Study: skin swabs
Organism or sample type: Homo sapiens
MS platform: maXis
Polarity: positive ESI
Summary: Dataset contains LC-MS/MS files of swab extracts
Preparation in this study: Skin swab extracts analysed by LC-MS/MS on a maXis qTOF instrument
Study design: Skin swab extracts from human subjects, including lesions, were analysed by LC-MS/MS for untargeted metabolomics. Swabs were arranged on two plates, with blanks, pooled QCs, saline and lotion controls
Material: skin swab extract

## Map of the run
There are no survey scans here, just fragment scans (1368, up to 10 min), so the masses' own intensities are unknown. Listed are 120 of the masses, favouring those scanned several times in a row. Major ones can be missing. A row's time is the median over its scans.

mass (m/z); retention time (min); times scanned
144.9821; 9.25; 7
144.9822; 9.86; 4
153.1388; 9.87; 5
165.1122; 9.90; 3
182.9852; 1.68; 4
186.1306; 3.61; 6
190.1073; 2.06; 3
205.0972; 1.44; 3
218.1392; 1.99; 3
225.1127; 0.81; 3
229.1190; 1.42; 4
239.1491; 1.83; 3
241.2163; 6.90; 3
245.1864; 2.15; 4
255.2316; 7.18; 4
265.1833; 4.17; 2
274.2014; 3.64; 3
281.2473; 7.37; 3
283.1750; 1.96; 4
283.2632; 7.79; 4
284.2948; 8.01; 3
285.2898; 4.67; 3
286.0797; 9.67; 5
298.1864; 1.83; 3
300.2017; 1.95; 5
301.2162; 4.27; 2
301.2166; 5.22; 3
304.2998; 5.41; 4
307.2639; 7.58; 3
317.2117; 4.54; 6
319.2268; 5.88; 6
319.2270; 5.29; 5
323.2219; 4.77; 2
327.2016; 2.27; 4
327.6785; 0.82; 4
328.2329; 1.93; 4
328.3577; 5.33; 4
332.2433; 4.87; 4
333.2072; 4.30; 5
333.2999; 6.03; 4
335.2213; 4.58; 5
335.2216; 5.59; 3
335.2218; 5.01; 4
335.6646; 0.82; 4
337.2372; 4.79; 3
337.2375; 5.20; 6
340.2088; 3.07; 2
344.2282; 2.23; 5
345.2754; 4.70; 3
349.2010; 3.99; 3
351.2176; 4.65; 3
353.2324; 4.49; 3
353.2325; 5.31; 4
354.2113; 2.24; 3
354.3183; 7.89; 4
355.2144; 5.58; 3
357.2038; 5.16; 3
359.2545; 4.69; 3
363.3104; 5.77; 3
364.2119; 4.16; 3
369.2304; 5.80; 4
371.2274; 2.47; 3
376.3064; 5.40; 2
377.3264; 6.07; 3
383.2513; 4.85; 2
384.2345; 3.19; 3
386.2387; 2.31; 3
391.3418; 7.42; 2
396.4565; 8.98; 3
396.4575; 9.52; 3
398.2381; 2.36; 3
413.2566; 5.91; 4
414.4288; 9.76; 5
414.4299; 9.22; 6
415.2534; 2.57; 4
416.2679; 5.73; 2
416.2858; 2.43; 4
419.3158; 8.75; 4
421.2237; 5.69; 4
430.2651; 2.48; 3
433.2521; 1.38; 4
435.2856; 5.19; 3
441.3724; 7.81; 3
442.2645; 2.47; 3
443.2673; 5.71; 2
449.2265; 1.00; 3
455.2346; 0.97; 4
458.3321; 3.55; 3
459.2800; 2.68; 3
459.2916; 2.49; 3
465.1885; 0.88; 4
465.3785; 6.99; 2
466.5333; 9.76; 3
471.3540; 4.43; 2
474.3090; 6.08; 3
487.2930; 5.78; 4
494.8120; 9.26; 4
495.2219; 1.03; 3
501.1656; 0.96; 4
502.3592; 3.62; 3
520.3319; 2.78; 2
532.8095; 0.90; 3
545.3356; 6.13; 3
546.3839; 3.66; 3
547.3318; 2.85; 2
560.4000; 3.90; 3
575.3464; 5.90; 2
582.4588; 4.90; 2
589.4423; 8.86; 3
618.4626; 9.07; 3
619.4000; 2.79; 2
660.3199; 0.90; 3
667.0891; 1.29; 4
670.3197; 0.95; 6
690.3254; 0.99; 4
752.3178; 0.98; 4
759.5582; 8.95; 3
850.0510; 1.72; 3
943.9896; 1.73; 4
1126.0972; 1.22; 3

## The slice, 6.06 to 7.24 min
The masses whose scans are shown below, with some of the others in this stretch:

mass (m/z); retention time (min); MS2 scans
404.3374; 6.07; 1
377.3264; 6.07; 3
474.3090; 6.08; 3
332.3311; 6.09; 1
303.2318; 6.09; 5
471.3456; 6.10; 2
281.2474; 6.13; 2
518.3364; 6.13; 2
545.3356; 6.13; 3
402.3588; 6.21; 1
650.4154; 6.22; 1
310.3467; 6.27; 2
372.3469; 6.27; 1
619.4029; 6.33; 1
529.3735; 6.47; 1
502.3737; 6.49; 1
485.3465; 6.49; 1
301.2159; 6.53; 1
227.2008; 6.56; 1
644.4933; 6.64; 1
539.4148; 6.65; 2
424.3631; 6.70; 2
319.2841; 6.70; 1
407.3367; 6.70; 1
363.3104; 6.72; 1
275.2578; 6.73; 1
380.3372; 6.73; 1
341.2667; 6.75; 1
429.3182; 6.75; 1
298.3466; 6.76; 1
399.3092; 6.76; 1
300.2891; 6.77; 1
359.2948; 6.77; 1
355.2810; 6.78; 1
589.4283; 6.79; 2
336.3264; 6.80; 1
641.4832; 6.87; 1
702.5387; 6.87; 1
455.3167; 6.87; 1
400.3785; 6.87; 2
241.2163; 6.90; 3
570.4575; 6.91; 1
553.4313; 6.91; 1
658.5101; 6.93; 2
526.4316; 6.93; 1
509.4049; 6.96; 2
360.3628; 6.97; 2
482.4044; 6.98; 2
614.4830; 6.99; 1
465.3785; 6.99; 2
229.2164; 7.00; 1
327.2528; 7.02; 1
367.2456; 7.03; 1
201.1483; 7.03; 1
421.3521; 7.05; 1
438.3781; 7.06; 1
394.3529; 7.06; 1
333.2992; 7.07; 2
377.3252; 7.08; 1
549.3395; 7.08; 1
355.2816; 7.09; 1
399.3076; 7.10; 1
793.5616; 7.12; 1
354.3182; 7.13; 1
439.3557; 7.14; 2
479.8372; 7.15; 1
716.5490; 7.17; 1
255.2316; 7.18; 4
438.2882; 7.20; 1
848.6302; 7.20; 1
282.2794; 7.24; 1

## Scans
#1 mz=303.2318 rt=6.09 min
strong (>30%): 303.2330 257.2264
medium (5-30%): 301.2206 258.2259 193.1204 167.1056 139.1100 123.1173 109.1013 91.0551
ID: Ion formula C20H31O2+; adduct and structure open. Confidence 1.00.
Assigned peaks: m/z 91.0551 C7H7+; m/z 109.1013 C8H13+ (loss of C12H18O2); m/z 123.1173 C9H15+ (loss of C11H16O2); m/z 139.1100 C9H15O+ (loss of C11H16O); m/z 167.1056 C10H15O2+ (loss of C10H16); m/z 193.1204 C12H17O2+ (loss of C8H14); m/z 257.2264 C19H29+ (loss of CH2O2); m/z 303.2330 C20H31O2+ (precursor)

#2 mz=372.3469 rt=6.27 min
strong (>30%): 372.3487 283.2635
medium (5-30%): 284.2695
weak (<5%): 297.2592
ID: Ion formula C22H46NO3+; adduct and structure open. Confidence 0.96.
Assigned peaks: m/z 283.2635 C18H35O2+ (loss of C4H11NO); m/z 372.3487 C22H46NO3+ (precursor)

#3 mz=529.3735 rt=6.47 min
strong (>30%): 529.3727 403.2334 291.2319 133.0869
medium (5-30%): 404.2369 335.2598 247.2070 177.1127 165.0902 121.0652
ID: Likely formula C29H52O8 ([M+H]+, ion C29H53O8+). Confidence 0.92.
Possible structures for C29H52O8 [M+H]+ (probability): CCCCCCC(C)(C)c1ccc(OCCOCCOCCOCCOCCOCCOCCO)cc1: 0.09; CCCCCCCCCc1ccc(OCCOCCOCCOCCOCCOCCOCCO)cc1: 0.08; none of these: 0.83
Assigned peaks: m/z 121.0652 C8H9O+; m/z 165.0902 C10H13O2+; m/z 247.2070 C17H27O+; m/z 291.2319 C19H31O2+; m/z 335.2598 C21H35O3+ (loss of C8H18O5); m/z 403.2334 C20H35O8+ (loss of C9H18); m/z 529.3727 C29H53O8+ (precursor)

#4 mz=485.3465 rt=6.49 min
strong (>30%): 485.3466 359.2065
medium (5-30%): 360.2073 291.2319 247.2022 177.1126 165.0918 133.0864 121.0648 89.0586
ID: Likely formula C27H48O7 ([M+H]+, ion C27H49O7+). Confidence 0.93. Class: Benzene and substituted derivatives.
Possible structures for C27H48O7 [M+H]+ (probability): CCCCCCC(C)(C)c1ccc(OCCOCCOCCOCCOCCOCCO)cc1: 0.26; CCCCCCCCCc1ccc(OCCOCCOCCOCCOCCOCCO)cc1: 0.05; none of these: 0.69
Assigned peaks: m/z 121.0648 C8H9O+; m/z 165.0918 C10H13O2+; m/z 291.2319 C19H31O2+ (loss of C8H18O5); m/z 359.2065 C18H31O7+ (loss of C9H18); m/z 485.3466 C27H49O7+ (precursor)

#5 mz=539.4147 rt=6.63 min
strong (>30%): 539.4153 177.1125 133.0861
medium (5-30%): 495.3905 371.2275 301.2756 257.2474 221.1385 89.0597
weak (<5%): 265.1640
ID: Tentatively Octaethylene glycol monododecyl ether, CCCCCCCCCCCCOCCOCCOCCOCCOCCOCCOCCOCCO or a related isomer (C28H58O9, [M+H]+). Confidence 0.51. Class: Organooxygen compounds.
Assigned peaks: m/z 89.0597 C4H9O2+; m/z 133.0861 C6H13O3+; m/z 177.1125 C8H17O4+; m/z 221.1385 C10H21O5+; m/z 257.2474 C16H33O2+; m/z 265.1640 C12H25O6+; m/z 301.2756 C18H37O3+; m/z 371.2275 C16H35O9+ (loss of C12H24); m/z 495.3905 C26H55O8+ (loss of C2H4O); m/z 539.4153 C28H59O9+ (precursor)

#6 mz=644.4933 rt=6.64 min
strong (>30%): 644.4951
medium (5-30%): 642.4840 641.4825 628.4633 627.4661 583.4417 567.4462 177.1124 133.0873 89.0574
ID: Tentative composition C32H70NO11+. Confidence 0.75.
Assigned peaks: m/z 133.0873 C6H13O3+; m/z 177.1124 C8H17O4+; m/z 567.4462 C30H63O9+ (loss of C2H7NO2); m/z 583.4417 C30H63O10+ (loss of C2H7NO); m/z 627.4661 C32H67O11+ (loss of NH3); m/z 628.4633 C31H66NO11+ (loss of CH4); m/z 644.4951 C32H70NO11+ (precursor)

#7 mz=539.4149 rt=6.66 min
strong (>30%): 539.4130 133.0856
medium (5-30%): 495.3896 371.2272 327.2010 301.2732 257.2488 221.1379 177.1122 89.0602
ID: Likely formula C28H58O9 ([M+H]+, ion C28H59O9+). Confidence 0.96. Class: Organooxygen compounds.
Possible structures for C28H58O9 [M+H]+ (probability): Octaethylene glycol monododecyl ether, CCCCCCCCCCCCOCCOCCOCCOCCOCCOCCOCCOCCO: 0.50; none of these: 0.50
Assigned peaks: m/z 89.0602 C4H9O2+; m/z 133.0856 C6H13O3+; m/z 177.1122 C8H17O4+; m/z 221.1379 C10H21O5+; m/z 257.2488 C16H33O2+; m/z 301.2732 C18H37O3+; m/z 327.2010 C14H31O8+; m/z 371.2272 C16H35O9+ (loss of C12H24); m/z 495.3896 C26H55O8+ (loss of C2H4O); m/z 539.4130 C28H59O9+ (precursor)

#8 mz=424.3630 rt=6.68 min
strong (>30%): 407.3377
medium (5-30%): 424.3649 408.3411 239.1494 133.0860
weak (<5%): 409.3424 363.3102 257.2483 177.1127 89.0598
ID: [M+NH4]+ of C22H46O6; probably Laureth-5, CCCCCCCCCCCCOCCOCCOCCOCCOCCO or a near isomer. Confidence 0.81. Class: Organooxygen compounds.
Assigned peaks: m/z 239.1494 C10H23O6+ (loss of C12H27N); m/z 407.3377 C22H47O6+ (loss of NH3); m/z 424.3649 C22H50NO6+ (precursor)

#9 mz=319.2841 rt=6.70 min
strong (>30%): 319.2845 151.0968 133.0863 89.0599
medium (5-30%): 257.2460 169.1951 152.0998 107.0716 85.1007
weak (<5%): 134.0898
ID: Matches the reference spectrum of Triethylene Glycol Monododecyl Ether. Formula C18H38O4, ion [M+H]+, structure CCCCCCCCCCCCOCCOCCOCCO. Chain isomers are possible.
Assigned peaks: m/z 85.1007 C6H13+; m/z 107.0716 C4H11O3+; m/z 151.0968 C6H15O4+ (loss of C12H24); m/z 319.2845 C18H39O4+ (precursor)

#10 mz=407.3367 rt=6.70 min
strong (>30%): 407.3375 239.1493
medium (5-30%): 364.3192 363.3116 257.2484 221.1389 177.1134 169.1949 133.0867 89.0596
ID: Appears at about the same time as scan 8, and the two masses fit one molecule, C22H46O6, as [M+NH4]+ there and [M+H]+ here. [M+H]+ of C22H46O6. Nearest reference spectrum Laureth-5, CCCCCCCCCCCCOCCOCCOCCOCCOCCO; the fit is partial, so an isomer is as likely. Branching and double-bond position are not determined by this spectrum. Class: Organooxygen compounds.
Assigned peaks: m/z 169.1949 C12H25+; m/z 239.1493 C10H23O6+ (loss of C12H24); m/z 407.3375 C22H47O6+ (precursor)

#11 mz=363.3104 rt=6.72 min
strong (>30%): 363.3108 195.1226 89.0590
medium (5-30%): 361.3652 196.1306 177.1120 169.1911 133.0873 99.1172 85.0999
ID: Level 3: C20H42O5 | [M+H]+ | 3,6,9,12-Tetraoxatetracosan-1-ol or isomer | CCCCCCCCCCCCOCCOCCOCCOCCO Chain isomers are possible.
Assigned peaks: m/z 195.1226 C8H19O5+ (loss of C12H24); m/z 363.3108 C20H43O5+ (precursor)

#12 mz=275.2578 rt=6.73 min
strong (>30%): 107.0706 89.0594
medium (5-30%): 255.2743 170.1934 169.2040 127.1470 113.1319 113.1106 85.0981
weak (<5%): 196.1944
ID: [M+H]+ of C16H34O3; probably 2-(2-dodecoxyethoxy)ethanol, CCCCCCCCCCCCOCCOCCO or a near isomer. Confidence 0.76.
Assigned peaks: m/z 107.0706 C4H11O3+ (loss of C12H24); m/z 113.1319 C8H17+ (loss of C8H18O3); m/z 127.1470 C9H19+ (loss of C7H16O3)

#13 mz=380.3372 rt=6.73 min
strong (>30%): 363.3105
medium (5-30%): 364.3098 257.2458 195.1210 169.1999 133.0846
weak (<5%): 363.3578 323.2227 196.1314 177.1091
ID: Appears at about the same time as scan 11, and together they fit one molecule, C20H42O5, as [M+H]+ there and [M+NH4]+ here. Tentatively 3,6,9,12-Tetraoxatetracosan-1-ol, CCCCCCCCCCCCOCCOCCOCCOCCO or a related isomer (C20H42O5, [M+NH4]+). Confidence 0.60. Class: Organooxygen compounds.
Assigned peaks: m/z 195.1210 C8H19O5+ (loss of C12H27N); m/z 363.3105 C20H43O5+ (loss of NH3)

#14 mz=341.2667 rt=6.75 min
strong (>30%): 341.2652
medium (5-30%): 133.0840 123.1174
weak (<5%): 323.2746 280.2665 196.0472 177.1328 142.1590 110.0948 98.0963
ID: Comes out with scan 9, and together they fit one molecule, C18H38O4, as [M+H]+ there and [M+Na]+ here. So this ion is probably C18H38NaO4+.

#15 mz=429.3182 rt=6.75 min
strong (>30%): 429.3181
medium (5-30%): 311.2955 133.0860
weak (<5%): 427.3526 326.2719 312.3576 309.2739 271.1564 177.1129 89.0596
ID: Comes out with scan 8, and the two masses fit one molecule, C22H46O6, as [M+NH4]+ there and [M+Na]+ here. So this ion is probably C22H46NaO6+.

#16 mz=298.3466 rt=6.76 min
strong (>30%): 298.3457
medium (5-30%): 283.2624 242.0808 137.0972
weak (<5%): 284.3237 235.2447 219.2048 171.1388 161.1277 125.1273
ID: Tentative composition C20H44N+.

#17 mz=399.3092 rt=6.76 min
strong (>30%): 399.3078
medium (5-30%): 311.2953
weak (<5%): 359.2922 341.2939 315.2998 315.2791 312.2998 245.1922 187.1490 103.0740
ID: Tentative composition C21H44NaO5+. Another ion of the same compound would help confirm this.

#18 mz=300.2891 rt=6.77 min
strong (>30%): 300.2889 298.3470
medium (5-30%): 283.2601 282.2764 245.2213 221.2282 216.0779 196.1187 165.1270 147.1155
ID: Ion formula C18H38NO2+; adduct and structure open.

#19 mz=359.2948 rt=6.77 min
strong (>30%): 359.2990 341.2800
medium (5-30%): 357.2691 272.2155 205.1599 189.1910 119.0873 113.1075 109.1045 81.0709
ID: Small ions: 113.1075 C6H13N2+, 81.0709 C6H9+.

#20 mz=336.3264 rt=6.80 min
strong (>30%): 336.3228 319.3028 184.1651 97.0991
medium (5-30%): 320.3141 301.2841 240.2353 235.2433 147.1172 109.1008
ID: Tentative composition C22H42NO+. This spectrum alone may not be enough to confirm it.

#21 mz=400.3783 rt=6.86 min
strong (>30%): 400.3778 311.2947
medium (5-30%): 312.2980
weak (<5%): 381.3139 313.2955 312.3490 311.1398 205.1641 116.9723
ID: Tentatively 2-hydroxyethyl-dimethyl-(2-octadecanoyloxyethyl)azanium, CCCCCCCCCCCCCCCCCC(=O)OCC[N+](C)(C)CCO or a related isomer (C24H50NO3, [M]+). Confidence 0.59.
Assigned peaks: m/z 311.2947 C20H39O2+ (loss of C4H11NO); m/z 400.3778 C24H50NO3+ (precursor)

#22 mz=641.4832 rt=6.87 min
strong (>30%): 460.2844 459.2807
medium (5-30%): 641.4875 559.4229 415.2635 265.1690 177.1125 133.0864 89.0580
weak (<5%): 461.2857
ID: Likely formula C33H68O11 ([M+H]+, ion C33H69O11+). Confidence 0.90. Class: Organooxygen compounds.
Possible structures for C33H68O11 [M+H]+ (probability): CCCCCCCCCCCC(C)OCCOCCOCCOCCOCCOCCOCCOCCOCCOCCO: 0.23; C13-Alcohol-10-ethoxylate, CCCCCCCCCCCCCOCCOCCOCCOCCOCCOCCOCCOCCOCCOCCO: 0.04; none of these: 0.73
Assigned peaks: m/z 89.0580 C4H9O2+; m/z 133.0864 C6H13O3+; m/z 177.1125 C8H17O4+; m/z 459.2807 C20H43O11+ (loss of C13H26); m/z 559.4229 C31H59O8+; m/z 641.4875 C33H69O11+ (precursor)

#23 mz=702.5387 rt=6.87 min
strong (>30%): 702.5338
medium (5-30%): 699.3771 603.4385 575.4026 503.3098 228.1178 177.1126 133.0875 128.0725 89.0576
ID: Tentative composition C35H76NO12+. A better scan would help confirm this.

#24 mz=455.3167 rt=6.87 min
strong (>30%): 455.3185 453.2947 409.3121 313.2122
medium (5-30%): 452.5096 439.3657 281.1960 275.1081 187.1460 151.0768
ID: Tentative composition C29H43O4+. A better scan would help confirm this.

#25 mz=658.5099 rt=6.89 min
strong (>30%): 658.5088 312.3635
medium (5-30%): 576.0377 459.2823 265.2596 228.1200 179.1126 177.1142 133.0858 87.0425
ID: Elutes with scan 22, and the two masses fit one molecule, C33H68O11, as [M+H]+ there and [M+NH4]+ here. The ion is then C33H72NO11+.
Assigned peaks: m/z 87.0425 C4H7O2+; m/z 133.0858 C6H13O3+; m/z 228.1200 C11H18NO4+; m/z 312.3635 C21H46N+; m/z 459.2823 C20H43O11+ (loss of C13H29N); m/z 658.5088 C33H72NO11+ (precursor)

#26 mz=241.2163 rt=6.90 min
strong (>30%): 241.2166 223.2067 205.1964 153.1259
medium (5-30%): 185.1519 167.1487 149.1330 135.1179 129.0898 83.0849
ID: Likely formula C15H28O2 ([M+H]+, ion C15H29O2+). Confidence 0.86.
Assigned peaks: m/z 83.0849 C6H11+ (loss of C9H18O2); m/z 129.0898 C7H13O2+ (loss of C8H16); m/z 153.1259 C10H17O+ (loss of C5H12O); m/z 185.1519 C11H21O2+ (loss of C4H8); m/z 205.1964 C15H25+ (loss of 2 H2O); m/z 223.2067 C15H27O+ (loss of H2O); m/z 241.2166 C15H29O2+ (precursor)

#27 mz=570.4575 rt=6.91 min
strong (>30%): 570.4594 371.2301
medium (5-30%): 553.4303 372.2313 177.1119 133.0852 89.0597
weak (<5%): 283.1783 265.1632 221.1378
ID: Likely formula C29H60O9 ([M+NH4]+, ion C29H64NO9+). Confidence 0.91.
Possible structures for C29H60O9 [M+NH4]+ (probability): CCCCCCCCCCCC(C)OCCOCCOCCOCCOCCOCCOCCOCCO: 0.23; CCCCCCCCCCCCCOCCOCCOCCOCCOCCOCCOCCOCCO: 0.06; CCCCCCC(CCCCCC)OCCOCCOCCOCCOCCOCCOCCOCCO (in silico): 0.03; none of these: 0.68
Assigned peaks: m/z 89.0597 C4H9O2+; m/z 133.0852 C6H13O3+; m/z 177.1119 C8H17O4+; m/z 221.1378 C10H21O5+; m/z 265.1632 C12H25O6+; m/z 371.2301 C16H35O9+ (loss of C13H29N); m/z 553.4303 C29H61O9+ (loss of NH3); m/z 570.4594 C29H64NO9+ (precursor)

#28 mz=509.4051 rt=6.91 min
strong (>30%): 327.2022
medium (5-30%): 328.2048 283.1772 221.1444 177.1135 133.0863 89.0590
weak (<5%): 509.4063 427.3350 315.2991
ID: Ion formula C27H57O8+; adduct and structure open. Another ion of the same compound would help confirm this. Confidence 0.91.
Assigned peaks: m/z 283.1772 C12H27O7+; m/z 327.2022 C14H31O8+ (loss of C13H26); m/z 509.4063 C27H57O8+ (precursor)

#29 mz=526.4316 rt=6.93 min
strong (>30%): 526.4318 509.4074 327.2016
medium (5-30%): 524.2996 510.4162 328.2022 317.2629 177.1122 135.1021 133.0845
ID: Likely formula C27H56O8 ([M+NH4]+, ion C27H60NO8+). Confidence 0.93.
Possible structures for C27H56O8 [M+NH4]+ (probability): CCCCCCCCCCCCCOCCOCCOCCOCCOCCOCCOCCO: 0.20; CCCCCCCCCCCC(C)OCCOCCOCCOCCOCCOCCOCCO (in silico): 0.07; CC(C)CCCCCCCCCCOCCOCCOCCOCCOCCOCCOCCO: 0.04; none of these: 0.69
Assigned peaks: m/z 135.1021 C6H15O3+; m/z 327.2016 C14H31O8+ (loss of C13H29N); m/z 509.4074 C27H57O8+ (loss of NH3); m/z 526.4318 C27H60NO8+ (precursor)

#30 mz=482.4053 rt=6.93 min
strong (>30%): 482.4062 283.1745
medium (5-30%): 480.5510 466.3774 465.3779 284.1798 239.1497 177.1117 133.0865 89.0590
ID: Likely formula C25H52O7 ([M+NH4]+, ion C25H56NO7+). Confidence 0.94.
Assigned peaks: m/z 239.1497 C10H23O6+; m/z 283.1745 C12H27O7+ (loss of C13H29N); m/z 465.3779 C25H53O7+ (loss of NH3); m/z 466.3774 C24H52NO7+ (loss of CH4); m/z 482.4062 C25H56NO7+ (precursor)

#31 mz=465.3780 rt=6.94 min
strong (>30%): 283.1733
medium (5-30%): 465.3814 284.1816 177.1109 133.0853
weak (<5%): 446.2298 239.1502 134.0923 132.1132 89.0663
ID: Appears at about the same time as scan 30, and together they fit one molecule, C25H52O7, as [M+NH4]+ there and [M+H]+ here. So this ion is probably C25H53O7+.
Possible structures for C25H52O7 [M+H]+ (probability): CCCCCCCCCCCCCOCCOCCOCCOCCOCCOCCO: 0.08; CCCCCCCCC(CCCC)OCCOCCOCCOCCOCCOCCO: 0.04; CCCCCCCC(CCCCC)OCCOCCOCCOCCOCCOCCO: 0.04; CCCCCCCCCCCC(C)OCCOCCOCCOCCOCCOCCO (in silico): 0.03; none of these: 0.81
Assigned peaks: m/z 283.1733 C12H27O7+ (loss of C13H26); m/z 465.3814 C25H53O7+ (precursor)

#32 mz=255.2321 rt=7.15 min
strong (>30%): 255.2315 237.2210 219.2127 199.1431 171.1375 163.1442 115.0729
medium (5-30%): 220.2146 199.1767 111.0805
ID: Ion formula C16H31O2+; adduct and structure open. Confidence 0.99.
Assigned peaks: m/z 111.0805 C7H11O+ (loss of C9H20O); m/z 171.1375 C10H19O2+ (loss of C6H12); m/z 219.2127 C16H27+ (loss of 2 H2O); m/z 237.2210 C16H29O+ (loss of H2O); m/z 255.2315 C16H31O2+ (precursor)

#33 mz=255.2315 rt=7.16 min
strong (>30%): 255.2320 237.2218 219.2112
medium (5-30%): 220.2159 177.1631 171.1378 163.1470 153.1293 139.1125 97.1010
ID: Ion formula C16H31O2+; adduct and structure open. Confidence 1.00.
Assigned peaks: m/z 97.1010 C7H13+ (loss of C9H18O2); m/z 139.1125 C9H15O+ (loss of C7H16O); m/z 171.1378 C10H19O2+ (loss of C6H12); m/z 177.1631 C13H21+; m/z 219.2112 C16H27+ (loss of 2 H2O); m/z 237.2218 C16H29O+ (loss of H2O); m/z 255.2320 C16H31O2+ (precursor)

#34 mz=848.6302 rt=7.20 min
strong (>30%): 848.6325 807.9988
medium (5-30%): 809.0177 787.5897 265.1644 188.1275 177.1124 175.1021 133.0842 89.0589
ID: Small ions: 89.0589 C4H9O2+. Possible markers: 89.0589 (polyethylene glycol unit).

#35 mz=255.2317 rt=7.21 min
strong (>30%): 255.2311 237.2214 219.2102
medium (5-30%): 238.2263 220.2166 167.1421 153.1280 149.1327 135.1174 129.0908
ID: [M+H]+ of C16H30O2. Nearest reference: FA 16:1; the fit is partial.
Assigned peaks: m/z 129.0908 C7H13O2+ (loss of C9H18); m/z 135.1174 C10H15+; m/z 153.1280 C10H17O+ (loss of C6H14O); m/z 167.1421 C11H19O+ (loss of C5H12O); m/z 219.2102 C16H27+ (loss of 2 H2O); m/z 237.2214 C16H29O+ (loss of H2O); m/z 255.2311 C16H31O2+ (precursor)

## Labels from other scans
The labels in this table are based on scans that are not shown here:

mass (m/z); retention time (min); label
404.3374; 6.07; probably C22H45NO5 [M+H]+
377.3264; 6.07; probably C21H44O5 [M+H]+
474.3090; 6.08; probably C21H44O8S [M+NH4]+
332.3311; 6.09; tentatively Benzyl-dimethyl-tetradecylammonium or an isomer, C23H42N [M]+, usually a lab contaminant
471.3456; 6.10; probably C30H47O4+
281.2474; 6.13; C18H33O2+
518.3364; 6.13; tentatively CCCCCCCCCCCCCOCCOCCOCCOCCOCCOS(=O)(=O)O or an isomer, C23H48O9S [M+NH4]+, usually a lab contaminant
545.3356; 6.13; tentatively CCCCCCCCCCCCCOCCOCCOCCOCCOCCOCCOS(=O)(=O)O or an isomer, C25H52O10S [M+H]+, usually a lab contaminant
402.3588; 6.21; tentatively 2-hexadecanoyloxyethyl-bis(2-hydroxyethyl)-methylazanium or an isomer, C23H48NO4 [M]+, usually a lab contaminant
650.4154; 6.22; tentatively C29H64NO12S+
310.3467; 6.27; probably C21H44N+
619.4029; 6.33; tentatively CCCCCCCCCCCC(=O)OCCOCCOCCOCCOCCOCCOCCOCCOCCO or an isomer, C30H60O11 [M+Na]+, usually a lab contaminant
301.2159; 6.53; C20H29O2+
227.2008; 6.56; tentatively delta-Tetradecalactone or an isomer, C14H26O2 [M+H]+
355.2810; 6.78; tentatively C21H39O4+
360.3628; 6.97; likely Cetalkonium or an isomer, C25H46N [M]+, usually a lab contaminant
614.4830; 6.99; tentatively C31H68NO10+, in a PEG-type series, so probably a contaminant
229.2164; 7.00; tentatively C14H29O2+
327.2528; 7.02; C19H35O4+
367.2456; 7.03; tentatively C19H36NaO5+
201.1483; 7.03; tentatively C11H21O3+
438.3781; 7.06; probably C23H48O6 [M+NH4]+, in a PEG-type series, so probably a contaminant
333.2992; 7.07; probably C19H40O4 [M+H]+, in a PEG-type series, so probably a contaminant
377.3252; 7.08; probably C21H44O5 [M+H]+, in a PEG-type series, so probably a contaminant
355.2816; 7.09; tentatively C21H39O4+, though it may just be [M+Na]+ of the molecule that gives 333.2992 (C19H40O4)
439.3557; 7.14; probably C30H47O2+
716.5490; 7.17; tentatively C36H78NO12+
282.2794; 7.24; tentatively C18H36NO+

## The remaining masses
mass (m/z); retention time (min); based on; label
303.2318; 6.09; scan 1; C20H31O2+
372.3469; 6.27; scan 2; C22H46NO3+
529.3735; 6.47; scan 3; probably C29H52O8 [M+H]+
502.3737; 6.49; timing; probably [M+NH4]+ of the molecule that gives 485.3465 (C27H48O7)
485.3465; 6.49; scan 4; probably C27H48O7 [M+H]+
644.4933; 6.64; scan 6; tentatively C32H70NO11+
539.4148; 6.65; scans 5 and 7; tentatively Octaethylene glycol monododecyl ether or an isomer, C28H58O9 [M+H]+, usually a lab contaminant
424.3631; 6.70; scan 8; likely Laureth-5 or an isomer, C22H46O6 [M+NH4]+, usually a lab contaminant
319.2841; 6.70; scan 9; putatively Triethylene Glycol Monododecyl Ether or an isomer, C18H38O4 [M+H]+, usually a lab contaminant
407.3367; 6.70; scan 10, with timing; probably [M+H]+ of the molecule that gives 424.3631 (likely Laureth-5 or an isomer), usually a lab contaminant
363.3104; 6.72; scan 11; tentatively 3,6,9,12-Tetraoxatetracosan-1-ol or an isomer, C20H42O5 [M+H]+, usually a lab contaminant
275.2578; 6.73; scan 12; likely 2-(2-dodecoxyethoxy)ethanol or an isomer, C16H34O3 [M+H]+, usually a lab contaminant
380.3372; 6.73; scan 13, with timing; probably [M+NH4]+ of the molecule that gives 363.3104 (tentatively 3,6,9,12-Tetraoxatetracosan-1-ol or an isomer), usually a lab contaminant
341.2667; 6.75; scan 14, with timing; probably [M+Na]+ of the molecule that gives 319.2841 (putatively Triethylene Glycol Monododecyl Ether or an isomer), usually a lab contaminant
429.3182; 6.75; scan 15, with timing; probably [M+Na]+ of the molecule that gives 424.3631 (likely Laureth-5 or an isomer), usually a lab contaminant
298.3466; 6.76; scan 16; tentatively C20H44N+
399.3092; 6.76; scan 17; tentatively C21H44NaO5+
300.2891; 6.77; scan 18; probably C18H38NO2+
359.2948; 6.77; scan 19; unlabelled
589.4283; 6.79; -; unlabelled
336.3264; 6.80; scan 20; tentatively C22H42NO+
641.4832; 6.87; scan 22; probably C33H68O11 [M+H]+
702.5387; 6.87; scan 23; tentatively C35H76NO12+, in a PEG-type series, so probably a contaminant
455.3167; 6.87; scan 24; tentatively C29H43O4+
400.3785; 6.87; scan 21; tentatively 2-hydroxyethyl-dimethyl-(2-octadecanoyloxyethyl)azanium or an isomer, C24H50NO3 [M]+, usually a lab contaminant
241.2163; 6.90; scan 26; probably C15H28O2 [M+H]+
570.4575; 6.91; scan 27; probably C29H60O9 [M+NH4]+, in a PEG-type series, so probably a contaminant
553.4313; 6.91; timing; probably [M+H]+ of the molecule that gives 570.4575 (C29H60O9), in a PEG-type series, so probably a contaminant
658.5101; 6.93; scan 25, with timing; probably [M+NH4]+ of the molecule that gives 641.4832 (C33H68O11)
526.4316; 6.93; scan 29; probably C27H56O8 [M+NH4]+, in a PEG-type series, so probably a contaminant
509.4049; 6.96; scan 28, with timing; probably [M+H]+ of the molecule that gives 526.4316 (C27H56O8), in a PEG-type series, so probably a contaminant
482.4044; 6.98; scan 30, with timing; probably [M+NH4]+ of the molecule that gives 465.3785 (C25H52O7), in a PEG-type series, so probably a contaminant
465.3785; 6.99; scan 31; probably C25H52O7 [M+H]+, in a PEG-type series, so probably a contaminant
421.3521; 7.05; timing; probably [M+H]+ of the molecule that gives 438.3781 (C23H48O6), in a PEG-type series, so probably a contaminant
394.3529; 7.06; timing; probably [M+NH4]+ of the molecule that gives 377.3252 (C21H44O5), in a PEG-type series, so probably a contaminant
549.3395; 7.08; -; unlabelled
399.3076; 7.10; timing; probably [M+Na]+ of the molecule that gives 377.3252 (C21H44O5), in a PEG-type series, so probably a contaminant
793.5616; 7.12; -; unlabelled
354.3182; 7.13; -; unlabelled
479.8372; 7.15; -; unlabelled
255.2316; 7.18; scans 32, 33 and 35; tentatively FA 16:1 or an isomer, C16H30O2 [M+H]+
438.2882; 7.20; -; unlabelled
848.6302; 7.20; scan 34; unlabelled

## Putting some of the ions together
- At 6.49 min, 2 masses probably come from one molecule, C27H48O7: 485.3465 [M+H]+ and 502.3737 [M+NH4]+.
- At 6.70 min, 3 masses probably come from one molecule, likely Laureth-5 or an isomer (C22H46O6), usually a lab contaminant: 424.3631 [M+NH4]+, 407.3367 [M+H]+ and 429.3182 [M+Na]+.
- At 6.70 min, 2 masses probably come from one molecule, putatively Triethylene Glycol Monododecyl Ether or an isomer (C18H38O4), usually a lab contaminant: 319.2841 [M+H]+ and 341.2667 [M+Na]+.
- At 6.72 min, 2 masses probably come from one molecule, tentatively 3,6,9,12-Tetraoxatetracosan-1-ol or an isomer (C20H42O5), usually a lab contaminant: 363.3104 [M+H]+ and 380.3372 [M+NH4]+.
- At 6.87 min, 2 masses probably come from one molecule, C33H68O11: 641.4832 [M+H]+ and 658.5101 [M+NH4]+.
- At 6.91 min, 2 masses probably come from one molecule, C29H60O9, in a PEG-type series, so probably a contaminant: 570.4575 [M+NH4]+ and 553.4313 [M+H]+.
- At 6.93 min, 2 masses probably come from one molecule, C27H56O8, in a PEG-type series, so probably a contaminant: 526.4316 [M+NH4]+ and 509.4049 [M+H]+.
- At 6.99 min, 2 masses probably come from one molecule, C25H52O7, in a PEG-type series, so probably a contaminant: 465.3785 [M+H]+ and 482.4044 [M+NH4]+.
- At 7.06 min, 2 masses probably come from one molecule, C23H48O6, in a PEG-type series, so probably a contaminant: 438.3781 [M+NH4]+ and 421.3521 [M+H]+.
- At 7.08 min, 3 masses probably come from one molecule, C21H44O5, in a PEG-type series, so probably a contaminant: 377.3252 [M+H]+, 399.3076 [M+Na]+ and 394.3529 [M+NH4]+.